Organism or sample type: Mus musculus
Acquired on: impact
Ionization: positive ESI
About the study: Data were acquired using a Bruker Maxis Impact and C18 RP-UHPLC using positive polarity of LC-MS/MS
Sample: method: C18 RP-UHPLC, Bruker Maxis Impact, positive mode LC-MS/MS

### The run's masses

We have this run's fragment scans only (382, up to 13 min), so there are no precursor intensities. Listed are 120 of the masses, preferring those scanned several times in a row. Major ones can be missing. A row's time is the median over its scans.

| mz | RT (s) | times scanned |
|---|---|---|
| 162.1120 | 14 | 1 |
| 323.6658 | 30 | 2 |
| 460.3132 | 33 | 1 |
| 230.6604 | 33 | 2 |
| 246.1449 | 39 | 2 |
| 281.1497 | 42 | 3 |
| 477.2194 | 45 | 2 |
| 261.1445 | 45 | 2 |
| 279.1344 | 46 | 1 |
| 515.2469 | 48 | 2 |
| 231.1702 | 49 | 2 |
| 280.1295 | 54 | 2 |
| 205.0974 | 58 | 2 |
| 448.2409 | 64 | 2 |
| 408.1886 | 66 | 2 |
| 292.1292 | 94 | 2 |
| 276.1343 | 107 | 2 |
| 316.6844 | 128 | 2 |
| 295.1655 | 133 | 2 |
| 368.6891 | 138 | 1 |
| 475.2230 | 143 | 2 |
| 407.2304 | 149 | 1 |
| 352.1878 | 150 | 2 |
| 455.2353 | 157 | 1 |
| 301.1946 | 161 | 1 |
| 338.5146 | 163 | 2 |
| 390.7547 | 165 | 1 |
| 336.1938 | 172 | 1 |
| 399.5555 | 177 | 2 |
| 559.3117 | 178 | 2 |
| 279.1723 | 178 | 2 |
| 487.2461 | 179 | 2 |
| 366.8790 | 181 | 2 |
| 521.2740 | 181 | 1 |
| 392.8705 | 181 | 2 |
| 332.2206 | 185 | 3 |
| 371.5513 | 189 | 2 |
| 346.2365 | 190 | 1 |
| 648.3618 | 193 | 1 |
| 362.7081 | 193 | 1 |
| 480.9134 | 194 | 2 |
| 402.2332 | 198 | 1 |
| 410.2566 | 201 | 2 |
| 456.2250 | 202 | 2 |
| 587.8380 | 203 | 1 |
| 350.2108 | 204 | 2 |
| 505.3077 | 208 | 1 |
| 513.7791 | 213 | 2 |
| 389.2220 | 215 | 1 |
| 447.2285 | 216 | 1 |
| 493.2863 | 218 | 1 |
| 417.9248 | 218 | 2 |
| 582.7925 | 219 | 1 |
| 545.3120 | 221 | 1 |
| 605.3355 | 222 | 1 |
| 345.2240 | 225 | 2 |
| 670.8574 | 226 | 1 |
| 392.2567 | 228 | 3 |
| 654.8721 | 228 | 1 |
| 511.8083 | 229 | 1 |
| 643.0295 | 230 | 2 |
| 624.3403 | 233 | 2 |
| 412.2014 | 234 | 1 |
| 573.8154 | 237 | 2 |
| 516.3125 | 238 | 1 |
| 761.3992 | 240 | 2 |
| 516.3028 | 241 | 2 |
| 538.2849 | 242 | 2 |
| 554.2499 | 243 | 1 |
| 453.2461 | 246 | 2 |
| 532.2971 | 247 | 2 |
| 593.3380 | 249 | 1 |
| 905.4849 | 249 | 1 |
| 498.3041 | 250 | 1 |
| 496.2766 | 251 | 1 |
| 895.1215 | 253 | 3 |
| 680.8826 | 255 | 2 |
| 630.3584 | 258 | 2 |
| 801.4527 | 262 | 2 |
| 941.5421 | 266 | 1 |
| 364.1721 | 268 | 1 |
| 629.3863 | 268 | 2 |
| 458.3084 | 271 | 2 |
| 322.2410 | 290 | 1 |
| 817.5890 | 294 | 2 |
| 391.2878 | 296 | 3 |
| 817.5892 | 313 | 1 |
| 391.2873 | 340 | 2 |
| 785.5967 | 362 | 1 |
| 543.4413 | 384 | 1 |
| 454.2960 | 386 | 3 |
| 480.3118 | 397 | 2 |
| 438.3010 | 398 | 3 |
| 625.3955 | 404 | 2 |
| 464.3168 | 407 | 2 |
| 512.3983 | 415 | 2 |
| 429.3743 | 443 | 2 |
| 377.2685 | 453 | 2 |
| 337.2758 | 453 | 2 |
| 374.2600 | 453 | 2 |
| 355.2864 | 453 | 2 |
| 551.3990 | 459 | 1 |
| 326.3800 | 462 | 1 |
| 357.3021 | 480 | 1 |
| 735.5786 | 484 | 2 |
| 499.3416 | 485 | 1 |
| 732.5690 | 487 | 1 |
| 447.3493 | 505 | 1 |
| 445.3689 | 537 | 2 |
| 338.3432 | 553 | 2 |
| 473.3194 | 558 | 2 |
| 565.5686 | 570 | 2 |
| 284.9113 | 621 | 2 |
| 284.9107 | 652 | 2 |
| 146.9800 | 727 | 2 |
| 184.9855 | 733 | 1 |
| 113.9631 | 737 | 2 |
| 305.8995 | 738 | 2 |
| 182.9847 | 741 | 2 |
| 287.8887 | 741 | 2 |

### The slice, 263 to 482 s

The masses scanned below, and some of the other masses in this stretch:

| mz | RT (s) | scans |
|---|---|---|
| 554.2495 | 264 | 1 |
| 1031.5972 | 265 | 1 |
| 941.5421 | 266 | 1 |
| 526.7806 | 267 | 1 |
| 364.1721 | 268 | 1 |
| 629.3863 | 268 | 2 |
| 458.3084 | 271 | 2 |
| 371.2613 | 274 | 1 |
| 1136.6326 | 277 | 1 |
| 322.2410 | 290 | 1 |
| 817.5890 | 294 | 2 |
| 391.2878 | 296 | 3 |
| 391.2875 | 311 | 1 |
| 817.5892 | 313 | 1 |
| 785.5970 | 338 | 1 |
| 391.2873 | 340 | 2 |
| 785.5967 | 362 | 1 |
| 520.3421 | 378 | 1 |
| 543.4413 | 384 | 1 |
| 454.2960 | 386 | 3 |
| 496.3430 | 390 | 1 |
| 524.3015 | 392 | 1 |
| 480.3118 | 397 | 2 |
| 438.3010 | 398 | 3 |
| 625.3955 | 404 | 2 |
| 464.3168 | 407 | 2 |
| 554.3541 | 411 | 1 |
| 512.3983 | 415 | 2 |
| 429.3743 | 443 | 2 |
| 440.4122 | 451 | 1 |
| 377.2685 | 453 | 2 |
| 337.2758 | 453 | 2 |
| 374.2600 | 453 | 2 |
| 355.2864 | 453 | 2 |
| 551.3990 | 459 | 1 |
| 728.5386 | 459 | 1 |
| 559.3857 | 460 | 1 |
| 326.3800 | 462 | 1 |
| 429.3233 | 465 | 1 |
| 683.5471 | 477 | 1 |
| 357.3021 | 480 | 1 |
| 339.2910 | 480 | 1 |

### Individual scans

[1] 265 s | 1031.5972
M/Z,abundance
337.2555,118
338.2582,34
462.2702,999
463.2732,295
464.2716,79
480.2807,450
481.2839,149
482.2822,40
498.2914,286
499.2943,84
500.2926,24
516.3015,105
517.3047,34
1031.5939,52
Composition C52H91N2O14S2+; not identified further. Class: Steroids and steroid derivatives.
Annotated peaks: 337.2555: C21H37OS+; 1031.5939: C52H91N2O14S2+ precursor

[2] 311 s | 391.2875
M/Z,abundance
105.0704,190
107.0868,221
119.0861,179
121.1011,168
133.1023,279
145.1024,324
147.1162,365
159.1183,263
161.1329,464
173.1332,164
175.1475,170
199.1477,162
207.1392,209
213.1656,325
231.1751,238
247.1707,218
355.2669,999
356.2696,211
cholic acid, C24H40O5, [M+H-H2O]+, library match (level 2). SMILES CC(CCC(=O)O)C1CCC2C3C(O)CC4CC(O)CCC4(C)C3CC(O)C12C Could also be Muricholic acid (CC(CCC(=O)O)C1CCC2C3C(O)C(O)C4CC(O)CCC4(C)C3CCC12C). Belongs to Steroids and steroid derivatives.
Annotated peaks: 105.0704: C8H9+; 119.0861: C9H11+; 121.1011: C9H13+; 147.1162: C11H15+; 161.1329: C12H17+; 173.1332: C13H17+; 175.1475: C13H19+; 199.1477: C15H19+; 207.1392: C13H19O2+; 231.1751: C16H23O+; 247.1707: C16H23O2+

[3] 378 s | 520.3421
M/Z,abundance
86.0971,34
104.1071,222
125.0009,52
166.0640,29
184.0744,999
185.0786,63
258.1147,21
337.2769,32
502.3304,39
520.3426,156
Lipid: LPC 18:2 (C26H50NO7P, [M+H]+).
Annotated peaks: 104.1071: C5H14NO+; 184.0744: C5H15NO4P+; 520.3426: C26H51NO7P+ precursor

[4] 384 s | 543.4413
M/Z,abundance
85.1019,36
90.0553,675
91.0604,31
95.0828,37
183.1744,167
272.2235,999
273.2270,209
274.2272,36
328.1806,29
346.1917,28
Composition C30H59N2O6+; not identified further. Class: Carboxylic acids and derivatives.
Annotated peaks: 90.0553: C3H8NO2+; 183.1744: C12H23O+; 272.2235: C15H30NO3+

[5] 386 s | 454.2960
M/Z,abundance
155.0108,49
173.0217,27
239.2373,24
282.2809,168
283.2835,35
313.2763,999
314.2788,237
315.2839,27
lysophosphatidylethanolamine; LPE 16:0; C21H44NO7P; [M+H]+.
Annotated peaks: 155.0108: C3H8O5P+; 282.2809: C18H36NO+

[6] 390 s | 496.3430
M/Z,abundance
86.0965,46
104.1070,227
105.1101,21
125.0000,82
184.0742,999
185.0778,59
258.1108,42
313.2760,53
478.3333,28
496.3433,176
Level 3: LPC 16:0 | C24H50NO7P | [M+H]+.
Annotated peaks: 86.0965: C5H12N+; 104.1070: C5H14NO+; 125.0000: C2H6O4P+; 184.0742: C5H15NO4P+; 258.1108: C8H21NO6P+; 496.3433: C24H51NO7P+ precursor

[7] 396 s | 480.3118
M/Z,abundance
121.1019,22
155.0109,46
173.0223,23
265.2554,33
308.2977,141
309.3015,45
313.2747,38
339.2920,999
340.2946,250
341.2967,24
[M+H]+ of LPE 18:1, C23H46NO7P (rule-based lipid annotation).
Annotated peaks: 155.0109: C3H8O5P+

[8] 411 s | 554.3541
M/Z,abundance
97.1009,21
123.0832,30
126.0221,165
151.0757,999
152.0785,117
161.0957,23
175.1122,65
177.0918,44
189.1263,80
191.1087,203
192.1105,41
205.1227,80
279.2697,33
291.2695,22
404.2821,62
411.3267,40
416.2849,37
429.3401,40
Likely formula C30H51NO6S ([M+H]+, ion C30H52NO6S+). Class: Prenol lipids.
Annotated peaks: 126.0221: C2H8NO3S+; 151.0757: C9H11O2+; 175.1122: C12H15O+; 177.0918: C11H13O2+; 205.1227: C13H17O2+; 404.2821: C21H42NO4S+; 429.3401: C25H49O3S+
Ranked candidates for C30H51NO6S [M+H]+: Cc1c(O)cc2c(c1C)OC(C)(CCCC(C)CCCC(C)CCCC(C)C(=O)NCCS(=O)(=O)O)CC2 (in silico) (13%); other (87%)

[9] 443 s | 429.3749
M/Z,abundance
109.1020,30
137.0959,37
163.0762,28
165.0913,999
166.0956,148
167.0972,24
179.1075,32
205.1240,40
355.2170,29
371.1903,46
Likely formula C29H48O2 ([M+H]+, ion C29H49O2+). Class: Prenol lipids.
Annotated peaks: 165.0913: C10H13O2+
Ranked candidates for C29H48O2 [M+H]+: Cc1c(C)c2c(c(C)c1O)CCC(C)(C=CCC(C)CCCC(C)CCCC(C)C)O2 (19%); Cc1c(C)c2c(c(C)c1O)CCC(C)(CCCC(C)CCCC(C)CCC1CC1C)O2 (5%); C=C(C)C(CCC(C)CCCC(C)C)CCC1(C)CCc2c(C)c(O)c(C)c(C)c2O1 (4%); CCCCCCCCCCCCCC=CCC1(C)CCc2c(C)c(O)c(C)c(C)c2O1 (3%); other (69%)

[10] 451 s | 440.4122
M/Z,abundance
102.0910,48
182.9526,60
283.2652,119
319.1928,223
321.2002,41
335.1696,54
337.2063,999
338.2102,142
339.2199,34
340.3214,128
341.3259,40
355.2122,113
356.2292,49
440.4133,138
Composition C27H54NO3+; not identified further. This scan alone may not settle the call. Much of the strong signal is not assigned to this ion.

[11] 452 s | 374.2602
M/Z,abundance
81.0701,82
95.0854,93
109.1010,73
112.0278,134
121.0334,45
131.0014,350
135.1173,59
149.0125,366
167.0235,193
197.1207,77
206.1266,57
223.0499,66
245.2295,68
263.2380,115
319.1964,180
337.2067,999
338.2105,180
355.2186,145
Fragments with one fitting formula: 135.1173 C10H15+, 109.1010 C8H13+, 95.0854 C7H11+, 81.0701 C6H9+.

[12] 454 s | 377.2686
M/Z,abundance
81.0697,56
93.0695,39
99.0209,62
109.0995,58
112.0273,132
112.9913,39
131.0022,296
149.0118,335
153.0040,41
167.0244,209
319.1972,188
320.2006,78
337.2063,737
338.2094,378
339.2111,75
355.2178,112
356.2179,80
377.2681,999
Composition C21H38NaO4+; not identified further. This ion alone may not settle the call. Much of the strong signal is not assigned to this ion.

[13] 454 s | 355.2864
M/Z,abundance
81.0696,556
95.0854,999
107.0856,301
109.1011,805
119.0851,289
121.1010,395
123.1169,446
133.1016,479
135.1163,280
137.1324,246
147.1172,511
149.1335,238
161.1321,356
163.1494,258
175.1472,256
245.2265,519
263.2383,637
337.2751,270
Likely formula C21H38O4 ([M+H]+, ion C21H39O4+).
Annotated peaks: 81.0696: C6H9+; 95.0854: C7H11+; 107.0856: C8H11+; 109.1011: C8H13+; 119.0851: C9H11+; 121.1010: C9H13+; 123.1169: C9H15+; 133.1016: C10H13+; 135.1163: C10H15+; 137.1324: C10H17+; 147.1172: C11H15+; 149.1335: C11H17+; 161.1321: C12H17+; 245.2265: C18H29+; 263.2383: C18H31O+; 337.2751: C21H37O3+

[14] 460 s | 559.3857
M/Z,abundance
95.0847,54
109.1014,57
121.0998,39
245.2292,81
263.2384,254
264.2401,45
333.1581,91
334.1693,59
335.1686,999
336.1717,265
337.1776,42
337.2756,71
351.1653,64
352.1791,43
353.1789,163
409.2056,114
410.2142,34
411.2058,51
Fragments with one fitting formula: 109.1014 C8H13+, 95.0847 C7H11+.

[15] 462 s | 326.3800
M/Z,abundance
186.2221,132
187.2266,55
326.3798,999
[M]+ of C22H48N: Didecyl-dimethylammonium, CCCCCCCCCC[N+](C)(C)CCCCCCCCCC, or an isomer much like it. Class: Organonitrogen compounds.
Annotated peaks: 186.2221: C12H28N+; 326.3798: C22H48N+ precursor

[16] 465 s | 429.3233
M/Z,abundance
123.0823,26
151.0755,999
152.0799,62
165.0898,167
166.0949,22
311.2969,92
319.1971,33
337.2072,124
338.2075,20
Best ion formula, uncertain: C24H45O6+. This ion alone may not settle the call.
Annotated peaks: 151.0755: C9H11O2+

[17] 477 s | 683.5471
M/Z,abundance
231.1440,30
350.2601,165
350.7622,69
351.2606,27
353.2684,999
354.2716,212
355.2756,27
Composition C38H76NaO8+; not identified further.

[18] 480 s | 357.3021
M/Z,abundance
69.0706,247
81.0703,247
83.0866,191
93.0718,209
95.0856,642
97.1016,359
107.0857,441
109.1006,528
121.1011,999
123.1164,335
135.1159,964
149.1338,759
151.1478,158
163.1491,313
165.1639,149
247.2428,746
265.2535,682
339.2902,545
C21H40O4, seen as [M+H]+: MG 18:1. Compound class: monoacylglycerol.
Annotated peaks: 81.0703: C6H9+; 95.0856: C7H11+; 97.1016: C7H13+; 107.0857: C8H11+; 109.1006: C8H13+; 121.1011: C9H13+; 123.1164: C9H15+; 151.1478: C11H19+; 163.1491: C12H19+; 165.1639: C12H21+; 247.2428: C18H31+; 265.2535: C18H33O+; 339.2902: C21H39O3+

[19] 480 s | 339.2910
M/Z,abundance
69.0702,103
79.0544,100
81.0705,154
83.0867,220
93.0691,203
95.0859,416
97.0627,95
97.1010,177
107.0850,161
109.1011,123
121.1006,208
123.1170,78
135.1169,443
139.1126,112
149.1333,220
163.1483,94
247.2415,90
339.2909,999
Comes out with scan 18, and together they fit one molecule, C21H40O4, as [M+H]+ there and [M+H-H2O]+ here. So this ion is probably C21H39O3+.
Annotated peaks: 69.0702: C5H9+; 79.0544: C6H7+; 81.0705: C6H9+; 93.0691: C7H9+; 95.0859: C7H11+; 97.1010: C7H13+; 107.0850: C8H11+; 109.1011: C8H13+; 121.1006: C9H13+; 123.1170: C9H15+; 135.1169: C10H15+; 139.1126: C9H15O+; 149.1333: C11H17+; 163.1483: C12H19+; 247.2415: C18H31+; 339.2909: C21H39O3+ precursor

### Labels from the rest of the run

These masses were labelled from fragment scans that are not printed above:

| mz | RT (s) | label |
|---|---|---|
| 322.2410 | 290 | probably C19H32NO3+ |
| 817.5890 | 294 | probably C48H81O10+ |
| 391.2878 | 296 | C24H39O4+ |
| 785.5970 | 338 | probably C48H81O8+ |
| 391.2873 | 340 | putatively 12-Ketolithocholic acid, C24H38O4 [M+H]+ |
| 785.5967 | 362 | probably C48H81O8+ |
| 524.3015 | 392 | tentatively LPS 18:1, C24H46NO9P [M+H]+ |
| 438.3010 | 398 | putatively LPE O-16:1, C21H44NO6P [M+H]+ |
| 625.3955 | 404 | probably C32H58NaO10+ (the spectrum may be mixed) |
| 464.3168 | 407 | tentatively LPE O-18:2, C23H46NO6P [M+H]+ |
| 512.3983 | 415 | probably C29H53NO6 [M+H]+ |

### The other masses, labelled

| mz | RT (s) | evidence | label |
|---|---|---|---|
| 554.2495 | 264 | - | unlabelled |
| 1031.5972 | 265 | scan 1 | C52H91N2O14S2+ |
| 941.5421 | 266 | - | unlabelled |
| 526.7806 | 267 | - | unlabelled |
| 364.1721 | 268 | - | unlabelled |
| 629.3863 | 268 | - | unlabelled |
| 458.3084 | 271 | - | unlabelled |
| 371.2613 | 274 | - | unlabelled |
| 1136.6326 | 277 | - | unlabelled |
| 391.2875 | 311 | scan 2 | putatively cholic acid or an isomer, C24H40O5 [M+H-H2O]+ |
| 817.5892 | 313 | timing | probably [2M+H]+ of the molecule that gives 391.2875 (putatively cholic acid or an isomer) |
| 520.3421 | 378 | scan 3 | LPC 18:2, C26H50NO7P [M+H]+ |
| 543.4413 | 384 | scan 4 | C30H59N2O6+ |
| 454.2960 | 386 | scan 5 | LPE 16:0, C21H44NO7P [M+H]+ |
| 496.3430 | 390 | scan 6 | LPC 16:0, C24H50NO7P [M+H]+ |
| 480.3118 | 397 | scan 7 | LPE 18:1, C23H46NO7P [M+H]+ |
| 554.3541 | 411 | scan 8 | probably C30H51NO6S [M+H]+ |
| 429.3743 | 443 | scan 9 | probably C29H48O2 [M+H]+ |
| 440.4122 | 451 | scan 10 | probably C27H54NO3+ (the spectrum may be mixed) |
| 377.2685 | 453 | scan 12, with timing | probably [M+Na]+ of the molecule that gives 355.2864 (C21H38O4) |
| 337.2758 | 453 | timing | probably [M+H-H2O]+ of the molecule that gives 355.2864 (C21H38O4) |
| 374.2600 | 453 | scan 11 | unlabelled |
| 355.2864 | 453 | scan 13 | probably C21H38O4 [M+H]+ |
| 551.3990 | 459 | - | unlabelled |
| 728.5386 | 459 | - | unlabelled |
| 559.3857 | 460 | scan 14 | unlabelled |
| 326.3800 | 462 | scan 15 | Didecyl-dimethylammonium or an isomer, C22H48N [M]+, usually a lab contaminant |
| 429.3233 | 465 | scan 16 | tentatively C24H45O6+ |
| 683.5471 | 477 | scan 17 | C38H76NaO8+ |
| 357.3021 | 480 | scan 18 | putatively MG 18:1, C21H40O4 [M+H]+ |
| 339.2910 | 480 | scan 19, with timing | probably [M+H-H2O]+ of the molecule that gives 357.3021 (putatively MG 18:1) |

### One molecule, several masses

- At 311 s, 2 masses probably come from one molecule, putatively cholic acid or an isomer (C24H40O5): 391.2875 [M+H-H2O]+ and 817.5892 [2M+H]+.
- At 453 s, 3 masses probably come from one molecule, C21H38O4: 355.2864 [M+H]+, 377.2685 [M+Na]+ and 337.2758 [M+H-H2O]+.
- At 480 s, 2 masses probably come from one molecule, putatively MG 18:1 (C21H40O4): 357.3021 [M+H]+ and 339.2910 [M+H-H2O]+.